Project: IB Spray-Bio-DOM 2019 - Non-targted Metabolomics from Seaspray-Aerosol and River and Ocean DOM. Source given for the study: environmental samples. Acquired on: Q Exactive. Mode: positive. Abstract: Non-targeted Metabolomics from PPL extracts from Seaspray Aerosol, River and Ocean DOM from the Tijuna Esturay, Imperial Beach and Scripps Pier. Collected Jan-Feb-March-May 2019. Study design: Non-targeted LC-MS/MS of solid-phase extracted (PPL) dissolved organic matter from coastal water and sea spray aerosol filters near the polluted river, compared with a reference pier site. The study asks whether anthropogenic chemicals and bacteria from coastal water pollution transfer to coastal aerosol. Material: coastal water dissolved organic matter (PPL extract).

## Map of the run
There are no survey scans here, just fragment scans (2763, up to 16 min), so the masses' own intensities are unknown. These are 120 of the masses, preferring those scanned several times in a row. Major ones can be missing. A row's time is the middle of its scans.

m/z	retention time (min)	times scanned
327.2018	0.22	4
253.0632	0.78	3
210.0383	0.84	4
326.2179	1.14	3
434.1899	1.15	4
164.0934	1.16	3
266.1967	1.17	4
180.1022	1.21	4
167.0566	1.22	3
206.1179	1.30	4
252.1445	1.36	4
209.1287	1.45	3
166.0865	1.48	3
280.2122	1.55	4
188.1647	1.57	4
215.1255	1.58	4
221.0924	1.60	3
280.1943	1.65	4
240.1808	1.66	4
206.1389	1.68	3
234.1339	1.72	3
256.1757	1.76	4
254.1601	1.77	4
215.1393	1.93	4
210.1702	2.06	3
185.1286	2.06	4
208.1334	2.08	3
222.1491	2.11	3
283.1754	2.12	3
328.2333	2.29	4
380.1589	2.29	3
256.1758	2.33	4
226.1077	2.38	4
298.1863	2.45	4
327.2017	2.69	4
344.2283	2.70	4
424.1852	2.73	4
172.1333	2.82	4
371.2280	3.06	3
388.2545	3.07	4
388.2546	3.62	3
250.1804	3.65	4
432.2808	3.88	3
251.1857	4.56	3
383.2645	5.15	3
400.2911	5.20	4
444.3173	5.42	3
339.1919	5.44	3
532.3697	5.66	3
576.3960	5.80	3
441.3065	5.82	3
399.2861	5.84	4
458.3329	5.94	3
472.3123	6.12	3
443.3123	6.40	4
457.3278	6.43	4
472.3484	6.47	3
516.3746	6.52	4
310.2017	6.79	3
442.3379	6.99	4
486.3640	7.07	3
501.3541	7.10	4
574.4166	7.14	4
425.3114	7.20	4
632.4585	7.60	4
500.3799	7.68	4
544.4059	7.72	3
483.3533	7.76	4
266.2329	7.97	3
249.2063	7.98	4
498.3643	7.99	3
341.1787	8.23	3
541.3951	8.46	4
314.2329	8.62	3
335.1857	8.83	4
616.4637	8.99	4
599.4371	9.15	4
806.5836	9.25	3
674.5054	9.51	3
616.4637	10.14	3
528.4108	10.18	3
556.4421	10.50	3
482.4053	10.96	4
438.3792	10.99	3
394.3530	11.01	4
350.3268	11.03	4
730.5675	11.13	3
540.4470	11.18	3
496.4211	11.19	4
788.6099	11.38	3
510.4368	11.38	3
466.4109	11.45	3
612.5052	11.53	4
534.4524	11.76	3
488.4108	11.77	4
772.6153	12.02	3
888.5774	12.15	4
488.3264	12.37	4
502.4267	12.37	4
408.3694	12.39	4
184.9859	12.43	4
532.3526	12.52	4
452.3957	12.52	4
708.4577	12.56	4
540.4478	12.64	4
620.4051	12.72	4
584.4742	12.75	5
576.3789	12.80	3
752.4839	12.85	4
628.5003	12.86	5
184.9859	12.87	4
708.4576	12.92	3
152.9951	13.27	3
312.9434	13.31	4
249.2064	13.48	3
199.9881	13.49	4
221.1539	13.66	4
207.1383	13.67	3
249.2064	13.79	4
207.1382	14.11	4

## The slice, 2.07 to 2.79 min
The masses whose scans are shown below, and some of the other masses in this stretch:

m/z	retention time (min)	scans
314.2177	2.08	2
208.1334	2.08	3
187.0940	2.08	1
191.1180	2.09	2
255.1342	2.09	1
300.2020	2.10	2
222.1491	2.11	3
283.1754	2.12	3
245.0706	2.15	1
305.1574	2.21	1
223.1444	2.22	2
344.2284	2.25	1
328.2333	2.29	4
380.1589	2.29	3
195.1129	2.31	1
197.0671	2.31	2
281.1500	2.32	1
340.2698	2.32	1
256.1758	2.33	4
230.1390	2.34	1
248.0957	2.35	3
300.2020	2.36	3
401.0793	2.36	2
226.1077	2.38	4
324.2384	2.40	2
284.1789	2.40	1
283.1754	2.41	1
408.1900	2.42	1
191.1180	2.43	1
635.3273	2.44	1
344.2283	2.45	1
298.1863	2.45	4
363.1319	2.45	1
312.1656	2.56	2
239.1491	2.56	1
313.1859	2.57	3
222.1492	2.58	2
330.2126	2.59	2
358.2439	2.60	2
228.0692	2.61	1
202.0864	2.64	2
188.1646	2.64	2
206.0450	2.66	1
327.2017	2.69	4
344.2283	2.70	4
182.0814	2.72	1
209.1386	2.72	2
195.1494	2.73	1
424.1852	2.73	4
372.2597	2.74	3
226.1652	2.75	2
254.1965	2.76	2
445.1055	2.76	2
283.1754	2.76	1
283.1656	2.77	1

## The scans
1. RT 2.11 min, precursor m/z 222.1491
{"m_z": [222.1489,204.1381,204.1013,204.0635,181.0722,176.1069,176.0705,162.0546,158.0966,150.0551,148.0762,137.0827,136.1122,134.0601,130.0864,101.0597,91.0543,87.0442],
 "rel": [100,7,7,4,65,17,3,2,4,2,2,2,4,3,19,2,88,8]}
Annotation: The ion is C13H20NO2+.

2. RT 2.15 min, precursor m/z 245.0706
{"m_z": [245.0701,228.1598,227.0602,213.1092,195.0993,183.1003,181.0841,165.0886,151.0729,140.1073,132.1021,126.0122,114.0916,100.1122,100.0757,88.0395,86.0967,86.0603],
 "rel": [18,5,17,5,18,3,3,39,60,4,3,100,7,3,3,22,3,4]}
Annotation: Neutral losses: H2O to 227.0602. By mass alone: 114.0916 C6H12NO+, 88.0395 C3H6NO2+.

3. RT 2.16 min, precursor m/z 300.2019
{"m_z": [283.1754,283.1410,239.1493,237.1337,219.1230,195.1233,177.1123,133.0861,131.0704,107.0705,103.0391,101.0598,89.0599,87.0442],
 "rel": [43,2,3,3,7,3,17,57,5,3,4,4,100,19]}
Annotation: [M+NH4]+ of C12H26O7, probably Hexaethylene glycol, OCCOCCOCCOCCOCCOCCO.
Ranked candidates for C12H26O7 [M+NH4]+: Hexaethylene glycol, OCCOCCOCCOCCOCCOCCO (0.76); other (0.24)

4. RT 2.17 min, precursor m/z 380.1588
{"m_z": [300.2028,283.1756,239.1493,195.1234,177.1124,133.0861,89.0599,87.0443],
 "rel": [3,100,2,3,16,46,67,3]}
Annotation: Tentatively O=S(=O)(O)OCCOCCOCCOCCOCCOCCO (C12H26O10S, [M+NH4]+). Likely class: Organic sulfuric acids and derivatives.
Ranked candidates for C12H26O10S [M+NH4]+: O=S(=O)(O)OCCOCCOCCOCCOCCOCCO (0.63); other (0.37)

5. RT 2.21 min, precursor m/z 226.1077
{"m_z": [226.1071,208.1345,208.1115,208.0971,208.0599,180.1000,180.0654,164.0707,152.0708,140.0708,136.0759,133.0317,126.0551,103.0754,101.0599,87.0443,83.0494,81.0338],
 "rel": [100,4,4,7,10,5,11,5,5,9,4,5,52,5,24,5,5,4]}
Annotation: C11H16NO4+; most likely C11H15NO4 as [M+H]+. No structure assigned.

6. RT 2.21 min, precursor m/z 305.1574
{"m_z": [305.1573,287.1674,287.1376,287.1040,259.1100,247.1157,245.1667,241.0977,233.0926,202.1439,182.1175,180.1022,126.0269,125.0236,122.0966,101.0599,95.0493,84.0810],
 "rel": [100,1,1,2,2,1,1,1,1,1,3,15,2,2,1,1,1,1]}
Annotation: The ion is C12H26NaO7+. Another ion of the same compound would help confirm this.

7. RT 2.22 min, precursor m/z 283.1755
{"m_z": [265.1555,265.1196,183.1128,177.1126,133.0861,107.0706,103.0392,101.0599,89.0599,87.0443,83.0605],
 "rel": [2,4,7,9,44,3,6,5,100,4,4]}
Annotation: Comes out with scan 3, and together they fit one molecule, C12H26O7, as [M+NH4]+ there and [M+H]+ here. Neutral formula C12H26O7 ([M+H]+); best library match Hexaethylene glycol, SMILES OCCOCCOCCOCCOCCOCCO.

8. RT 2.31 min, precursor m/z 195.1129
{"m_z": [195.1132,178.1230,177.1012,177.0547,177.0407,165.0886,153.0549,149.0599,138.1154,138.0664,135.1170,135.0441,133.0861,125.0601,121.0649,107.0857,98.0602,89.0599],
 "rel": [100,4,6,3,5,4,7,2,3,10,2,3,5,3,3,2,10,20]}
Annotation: The ion is C10H15N2O2+.

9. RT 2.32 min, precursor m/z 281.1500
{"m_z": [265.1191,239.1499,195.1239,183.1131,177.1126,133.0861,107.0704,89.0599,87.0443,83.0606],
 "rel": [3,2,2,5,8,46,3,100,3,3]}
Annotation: Best ion formula, uncertain: C14H21N2O4+.

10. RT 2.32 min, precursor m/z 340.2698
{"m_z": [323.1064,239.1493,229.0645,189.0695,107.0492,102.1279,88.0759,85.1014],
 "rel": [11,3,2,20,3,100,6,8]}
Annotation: Best ion formula, uncertain: C16H38NO6+.

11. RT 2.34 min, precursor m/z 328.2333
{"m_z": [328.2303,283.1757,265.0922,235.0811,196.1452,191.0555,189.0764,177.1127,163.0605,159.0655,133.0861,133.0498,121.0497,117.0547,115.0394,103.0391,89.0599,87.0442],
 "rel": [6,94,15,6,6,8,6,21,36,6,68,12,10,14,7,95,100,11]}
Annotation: C14H34NO7+; most likely C14H30O7 as [M+NH4]+. No structure assigned. Likely class: Organooxygen compounds. This scan alone may not settle the call.
Ranked candidates for C14H30O7 [M+NH4]+: CCOCCOCCOCCOCCOCCOCCO (0.31); CCC(O)COCCOCCOCCOCCOCCO (0.03); other (0.66)

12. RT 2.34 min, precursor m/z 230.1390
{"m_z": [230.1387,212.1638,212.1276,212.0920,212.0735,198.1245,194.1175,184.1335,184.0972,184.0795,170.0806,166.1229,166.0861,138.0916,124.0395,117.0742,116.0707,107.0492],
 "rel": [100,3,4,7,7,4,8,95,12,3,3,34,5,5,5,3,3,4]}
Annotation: C11H20NO4+; most likely C11H19NO4 as [M+H]+. No structure assigned.
Ranked candidates for C11H19NO4 [M+H]+: 1-(5-carboxypentyl)pyrrolidine-2-carboxylic acid, O=C(O)CCCCCN1CCCC1C(=O)O (0.24); CC(C)CC(C(=O)O)N1CCCC1C(=O)O (0.13); O=C(O)CCCC(NC1CCCC1)C(=O)O (0.05); C=CCCCNC(CCCC(=O)O)C(=O)O (in silico) (0.03); other (0.55)

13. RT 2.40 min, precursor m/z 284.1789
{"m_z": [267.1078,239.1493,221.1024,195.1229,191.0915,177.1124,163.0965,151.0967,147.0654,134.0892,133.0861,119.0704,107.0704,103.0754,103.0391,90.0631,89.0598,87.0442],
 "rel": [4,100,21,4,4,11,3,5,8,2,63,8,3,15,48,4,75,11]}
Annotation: Tentatively Hexaethylene glycol, OCCOCCOCCOCCOCCOCCO (C12H26O7, [M+H]+). What was isolated is the M+1 isotope of that ion.

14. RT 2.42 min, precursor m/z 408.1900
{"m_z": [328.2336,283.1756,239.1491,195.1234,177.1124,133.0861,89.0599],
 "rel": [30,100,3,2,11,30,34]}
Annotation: Neutral losses: SO3 to 328.2336. By mass alone: 89.0599 C4H9O2+.

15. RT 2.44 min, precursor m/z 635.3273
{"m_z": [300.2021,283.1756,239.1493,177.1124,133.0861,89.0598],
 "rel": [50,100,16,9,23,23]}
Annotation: By mass alone: 89.0598 C4H9O2+.

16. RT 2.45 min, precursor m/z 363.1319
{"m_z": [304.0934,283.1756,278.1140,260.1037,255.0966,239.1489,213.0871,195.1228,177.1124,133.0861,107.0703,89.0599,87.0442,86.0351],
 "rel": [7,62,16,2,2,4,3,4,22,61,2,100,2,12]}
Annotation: The ion is C12H27O10S+. Another ion of the same compound would help confirm this.

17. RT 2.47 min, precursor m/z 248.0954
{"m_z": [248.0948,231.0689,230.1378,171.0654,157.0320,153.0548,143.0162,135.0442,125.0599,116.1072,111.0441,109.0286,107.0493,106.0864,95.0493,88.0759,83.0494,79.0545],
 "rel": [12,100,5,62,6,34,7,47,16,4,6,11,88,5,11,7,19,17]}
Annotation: The ion is C10H18NO4S+.

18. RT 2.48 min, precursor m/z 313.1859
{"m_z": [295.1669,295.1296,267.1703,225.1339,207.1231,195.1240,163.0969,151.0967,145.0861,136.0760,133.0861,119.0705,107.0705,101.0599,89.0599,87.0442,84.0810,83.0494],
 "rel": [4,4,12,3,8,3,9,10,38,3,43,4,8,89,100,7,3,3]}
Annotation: Candidate ion formulas, none certain: C13H29O8+, score 0.52. If right, neutral C13H28O8, [M+H]+. By mass alone: 163.0969 C7H15O4+, 151.0967 C6H15O4+, 107.0705 C4H11O3+, 101.0599 C5H9O2+, 89.0599 C4H9O2+.

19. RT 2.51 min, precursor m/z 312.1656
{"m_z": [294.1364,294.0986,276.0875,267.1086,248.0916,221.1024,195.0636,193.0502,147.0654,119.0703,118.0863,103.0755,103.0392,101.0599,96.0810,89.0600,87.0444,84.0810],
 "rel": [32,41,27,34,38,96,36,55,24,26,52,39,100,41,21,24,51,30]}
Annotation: Neutral losses: C2H7N to 267.1086, C3H9NO2 to 221.1024. By mass alone: 118.0863 C5H12NO2+, 103.0755 C5H11O2+, 103.0392 C4H7O3+, 101.0599 C5H9O2+, 87.0444 C4H7O2+.

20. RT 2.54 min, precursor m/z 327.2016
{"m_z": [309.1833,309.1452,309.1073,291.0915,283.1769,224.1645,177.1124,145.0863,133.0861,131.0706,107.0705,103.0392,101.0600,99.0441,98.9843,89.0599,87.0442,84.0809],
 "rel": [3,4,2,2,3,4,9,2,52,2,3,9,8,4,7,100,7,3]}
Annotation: heptaethylene glycol, OCCOCCOCCOCCOCCOCCOCCO; C14H30O8, [M+H]+. No standard was run.
Ranked candidates for C14H30O8 [M+H]+: heptaethylene glycol, OCCOCCOCCOCCOCCOCCOCCO (0.94); other (0.06)

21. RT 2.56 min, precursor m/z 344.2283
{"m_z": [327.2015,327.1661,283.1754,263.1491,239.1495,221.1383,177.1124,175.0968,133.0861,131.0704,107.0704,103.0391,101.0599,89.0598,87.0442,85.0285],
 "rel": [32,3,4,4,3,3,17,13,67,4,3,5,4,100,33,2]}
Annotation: Comes out with scan 20, and the two masses fit one molecule, C14H30O8, as [M+H]+ there and [M+NH4]+ here. Tentatively heptaethylene glycol, OCCOCCOCCOCCOCCOCCOCCO (C14H30O8, [M+NH4]+). Likely class: Organooxygen compounds.
Ranked candidates for C14H30O8 [M+NH4]+: heptaethylene glycol, OCCOCCOCCOCCOCCOCCOCCO (0.55); other (0.45)

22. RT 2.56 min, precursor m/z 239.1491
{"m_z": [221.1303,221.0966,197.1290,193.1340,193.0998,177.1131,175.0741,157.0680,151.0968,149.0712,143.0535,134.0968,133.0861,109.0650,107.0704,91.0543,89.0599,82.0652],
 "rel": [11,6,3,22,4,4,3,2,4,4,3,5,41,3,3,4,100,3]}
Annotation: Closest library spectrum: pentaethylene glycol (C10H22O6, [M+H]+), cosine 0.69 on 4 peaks; too weak to name it. Candidate ion formulas, none certain: C10H23O6+, score 0.43. By mass alone: 89.0599 C4H9O2+.

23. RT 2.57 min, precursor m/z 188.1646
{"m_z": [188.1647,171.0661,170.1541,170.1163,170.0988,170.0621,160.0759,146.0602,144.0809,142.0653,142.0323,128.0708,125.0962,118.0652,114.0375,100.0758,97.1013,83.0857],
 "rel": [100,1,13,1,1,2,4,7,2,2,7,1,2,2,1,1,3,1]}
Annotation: C10H22NO2+; most likely C10H21NO2 as [M+H]+. No structure assigned.

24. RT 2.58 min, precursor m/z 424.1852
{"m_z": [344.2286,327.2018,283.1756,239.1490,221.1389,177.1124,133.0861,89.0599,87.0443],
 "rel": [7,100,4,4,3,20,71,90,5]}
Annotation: Tentatively O=S(=O)(O)OCCOCCOCCOCCOCCOCCOCCO (C14H30O11S, [M+NH4]+).
Ranked candidates for C14H30O11S [M+NH4]+: O=S(=O)(O)OCCOCCOCCOCCOCCOCCOCCO (0.69); other (0.31)

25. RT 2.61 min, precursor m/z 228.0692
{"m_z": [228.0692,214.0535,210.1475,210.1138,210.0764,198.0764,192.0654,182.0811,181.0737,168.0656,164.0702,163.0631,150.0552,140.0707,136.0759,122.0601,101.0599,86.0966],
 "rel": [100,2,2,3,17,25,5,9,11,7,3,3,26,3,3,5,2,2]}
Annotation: By mass alone: 168.0656 C8H10NO3+, 140.0707 C7H10NO2+, 136.0759 C8H10NO+, 122.0601 C7H8NO+, 101.0599 C5H9O2+.

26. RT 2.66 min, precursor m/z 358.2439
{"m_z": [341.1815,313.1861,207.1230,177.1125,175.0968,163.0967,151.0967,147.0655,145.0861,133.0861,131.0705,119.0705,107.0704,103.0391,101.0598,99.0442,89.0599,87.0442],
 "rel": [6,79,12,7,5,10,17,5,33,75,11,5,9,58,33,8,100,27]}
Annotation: C15H36NO8+; most likely C15H32O8 as [M+NH4]+. No structure assigned.

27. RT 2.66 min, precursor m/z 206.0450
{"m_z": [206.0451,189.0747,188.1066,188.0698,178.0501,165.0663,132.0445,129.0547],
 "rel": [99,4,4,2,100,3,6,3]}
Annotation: [M+H]+ of C10H7NO4, probably xanthurenic acid, O=C(O)c1cc(O)c2cccc(O)c2n1. This scan alone may not settle the call.
Ranked candidates for C10H7NO4 [M+H]+: xanthurenic acid, O=C(O)c1cc(O)c2cccc(O)c2n1 (0.70); other (0.30)

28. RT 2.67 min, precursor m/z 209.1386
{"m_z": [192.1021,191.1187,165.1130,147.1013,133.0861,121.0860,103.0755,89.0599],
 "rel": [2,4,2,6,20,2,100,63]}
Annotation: [M+H]+ of C9H20O5, probably COCCOCCOCCOCCO.
Ranked candidates for C9H20O5 [M+H]+: COCCOCCOCCOCCO (0.82); other (0.18)

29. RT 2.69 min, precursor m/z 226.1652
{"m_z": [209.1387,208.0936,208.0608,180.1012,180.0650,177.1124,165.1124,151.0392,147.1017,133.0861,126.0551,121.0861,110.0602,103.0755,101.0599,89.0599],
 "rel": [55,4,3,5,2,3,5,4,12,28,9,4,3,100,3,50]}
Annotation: Appears at about the same time as scan 28, and together they fit one molecule, C9H20O5, as [M+H]+ there and [M+NH4]+ here. [M+NH4]+ of C9H20O5, probably COCCOCCOCCOCCO. Likely class: Organooxygen compounds.
Ranked candidates for C9H20O5 [M+NH4]+: COCCOCCOCCOCCO (0.71); other (0.29)

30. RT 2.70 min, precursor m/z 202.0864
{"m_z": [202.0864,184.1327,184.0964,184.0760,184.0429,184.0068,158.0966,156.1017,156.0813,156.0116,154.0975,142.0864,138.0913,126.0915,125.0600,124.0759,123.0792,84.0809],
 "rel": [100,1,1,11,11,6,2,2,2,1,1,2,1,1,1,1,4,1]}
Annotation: Neutral losses: H2O to 184.0760, CO2 to 158.0966, CH2O2 to 156.0813. By mass alone: 158.0966 C11H12N+, 156.0813 C11H10N+, 154.0975 C7H12N3O+, 126.0915 C7H12NO+, 124.0759 C7H10NO+.

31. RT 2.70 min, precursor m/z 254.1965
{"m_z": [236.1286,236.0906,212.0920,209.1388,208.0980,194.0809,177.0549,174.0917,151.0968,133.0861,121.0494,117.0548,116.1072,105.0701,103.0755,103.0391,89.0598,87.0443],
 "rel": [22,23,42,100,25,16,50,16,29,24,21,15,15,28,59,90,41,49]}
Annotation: C11H28NO5+; most likely C11H24O5 as [M+NH4]+. No structure assigned. This scan alone may not settle the call.

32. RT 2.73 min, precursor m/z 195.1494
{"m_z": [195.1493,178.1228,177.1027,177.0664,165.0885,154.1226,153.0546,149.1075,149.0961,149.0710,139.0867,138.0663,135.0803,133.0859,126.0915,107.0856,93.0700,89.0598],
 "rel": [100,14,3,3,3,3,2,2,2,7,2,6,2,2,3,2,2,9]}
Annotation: Best ion formula, uncertain: C11H19N2O+.

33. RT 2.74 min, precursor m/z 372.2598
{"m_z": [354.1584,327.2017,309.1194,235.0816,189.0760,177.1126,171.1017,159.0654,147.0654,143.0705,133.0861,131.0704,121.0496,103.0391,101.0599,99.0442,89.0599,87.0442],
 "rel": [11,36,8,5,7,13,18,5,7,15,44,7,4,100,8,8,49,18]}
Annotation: Best ion formula, uncertain: C16H38NO8+.

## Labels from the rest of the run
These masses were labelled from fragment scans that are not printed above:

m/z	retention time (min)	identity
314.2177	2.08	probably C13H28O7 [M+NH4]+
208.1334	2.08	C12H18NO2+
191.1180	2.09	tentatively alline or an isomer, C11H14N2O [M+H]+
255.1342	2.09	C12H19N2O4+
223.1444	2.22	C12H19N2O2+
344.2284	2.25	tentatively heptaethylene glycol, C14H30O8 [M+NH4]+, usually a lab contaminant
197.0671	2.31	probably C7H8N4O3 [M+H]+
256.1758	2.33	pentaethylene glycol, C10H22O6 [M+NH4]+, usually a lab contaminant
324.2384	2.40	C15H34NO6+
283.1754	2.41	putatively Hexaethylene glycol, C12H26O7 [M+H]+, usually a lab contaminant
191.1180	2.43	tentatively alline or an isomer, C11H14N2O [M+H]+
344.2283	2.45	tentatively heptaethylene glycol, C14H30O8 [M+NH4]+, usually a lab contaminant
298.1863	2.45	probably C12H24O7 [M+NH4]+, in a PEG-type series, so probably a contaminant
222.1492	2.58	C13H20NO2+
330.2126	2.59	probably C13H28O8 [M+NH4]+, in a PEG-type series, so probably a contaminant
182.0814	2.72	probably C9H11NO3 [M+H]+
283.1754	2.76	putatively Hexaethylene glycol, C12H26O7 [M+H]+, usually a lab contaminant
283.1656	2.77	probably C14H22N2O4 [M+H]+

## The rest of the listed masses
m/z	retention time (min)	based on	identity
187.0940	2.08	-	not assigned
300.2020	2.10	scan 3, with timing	probably [M+NH4]+ of the molecule that gives 283.1754 (putatively Hexaethylene glycol), usually a lab contaminant
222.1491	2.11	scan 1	C13H20NO2+
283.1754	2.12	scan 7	putatively Hexaethylene glycol, C12H26O7 [M+H]+, usually a lab contaminant
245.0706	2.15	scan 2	not assigned
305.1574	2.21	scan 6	probably C12H26NaO7+
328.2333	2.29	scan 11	probably C14H30O7 [M+NH4]+, in a PEG-type series, so probably a contaminant
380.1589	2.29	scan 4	tentatively O=S(=O)(O)OCCOCCOCCOCCOCCOCCO, C12H26O10S [M+NH4]+, usually a lab contaminant
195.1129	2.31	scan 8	probably C10H15N2O2+
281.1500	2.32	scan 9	tentatively C14H21N2O4+
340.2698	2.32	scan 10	tentatively C16H38NO6+
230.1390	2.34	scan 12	probably C11H19NO4 [M+H]+
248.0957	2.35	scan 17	C10H18NO4S+
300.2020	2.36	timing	probably [M+NH4]+ of the molecule that gives 283.1754 (putatively Hexaethylene glycol), usually a lab contaminant
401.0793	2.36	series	probably an ethoxylated polymer, one of a series with steps of C2H4O
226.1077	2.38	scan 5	probably C11H15NO4 [M+H]+
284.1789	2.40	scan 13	perhaps an isotope peak of C12H27O7+
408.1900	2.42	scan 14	not assigned
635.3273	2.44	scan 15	not assigned
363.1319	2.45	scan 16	probably C12H27O10S+, in a PEG-type series, so probably a contaminant
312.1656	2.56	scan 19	not assigned
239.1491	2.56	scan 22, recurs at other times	not assigned (perhaps background, or a peak's tail)
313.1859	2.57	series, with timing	probably [M+H]+ of the molecule that gives 330.2126 (C13H28O8), in a PEG-type series, so probably a contaminant
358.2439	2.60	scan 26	probably C15H32O8 [M+NH4]+
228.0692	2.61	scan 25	not assigned
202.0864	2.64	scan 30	not assigned
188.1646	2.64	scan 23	probably C10H21NO2 [M+H]+
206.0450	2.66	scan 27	likely xanthurenic acid, C10H7NO4 [M+H]+
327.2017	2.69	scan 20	heptaethylene glycol, C14H30O8 [M+H]+, usually a lab contaminant
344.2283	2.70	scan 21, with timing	probably [M+NH4]+ of the molecule that gives 327.2017 (heptaethylene glycol), usually a lab contaminant
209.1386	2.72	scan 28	likely COCCOCCOCCOCCO, C9H20O5 [M+H]+, usually a lab contaminant
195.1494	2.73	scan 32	tentatively C11H19N2O+
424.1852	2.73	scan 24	tentatively O=S(=O)(O)OCCOCCOCCOCCOCCOCCOCCO, C14H30O11S [M+NH4]+, usually a lab contaminant
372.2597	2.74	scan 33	tentatively C16H38NO8+, in a PEG-type series, so probably a contaminant
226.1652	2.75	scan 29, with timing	probably [M+NH4]+ of the molecule that gives 209.1386 (likely COCCOCCOCCOCCO), usually a lab contaminant
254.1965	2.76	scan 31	probably C11H24O5 [M+NH4]+
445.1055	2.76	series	probably an ethoxylated polymer, one of a series with steps of C2H4O

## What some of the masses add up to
- At 2.12 min, 2 masses probably come from one molecule, putatively Hexaethylene glycol (C12H26O7), usually a lab contaminant: 283.1754 [M+H]+ and 300.2020 [M+NH4]+.
- At 2.41 min, 2 masses probably come from one molecule, putatively Hexaethylene glycol (C12H26O7), usually a lab contaminant: 283.1754 [M+H]+ and 300.2020 [M+NH4]+.
- At 2.59 min, 2 masses probably come from one molecule, C13H28O8, in a PEG-type series, so probably a contaminant: 330.2126 [M+NH4]+ and 313.1859 [M+H]+.
- At 2.69 min, 2 masses probably come from one molecule, heptaethylene glycol (C14H30O8), usually a lab contaminant: 327.2017 [M+H]+ and 344.2283 [M+NH4]+.
- At 2.72 min, 2 masses probably come from one molecule, likely COCCOCCOCCOCCO (C9H20O5), usually a lab contaminant: 209.1386 [M+H]+ and 226.1652 [M+NH4]+.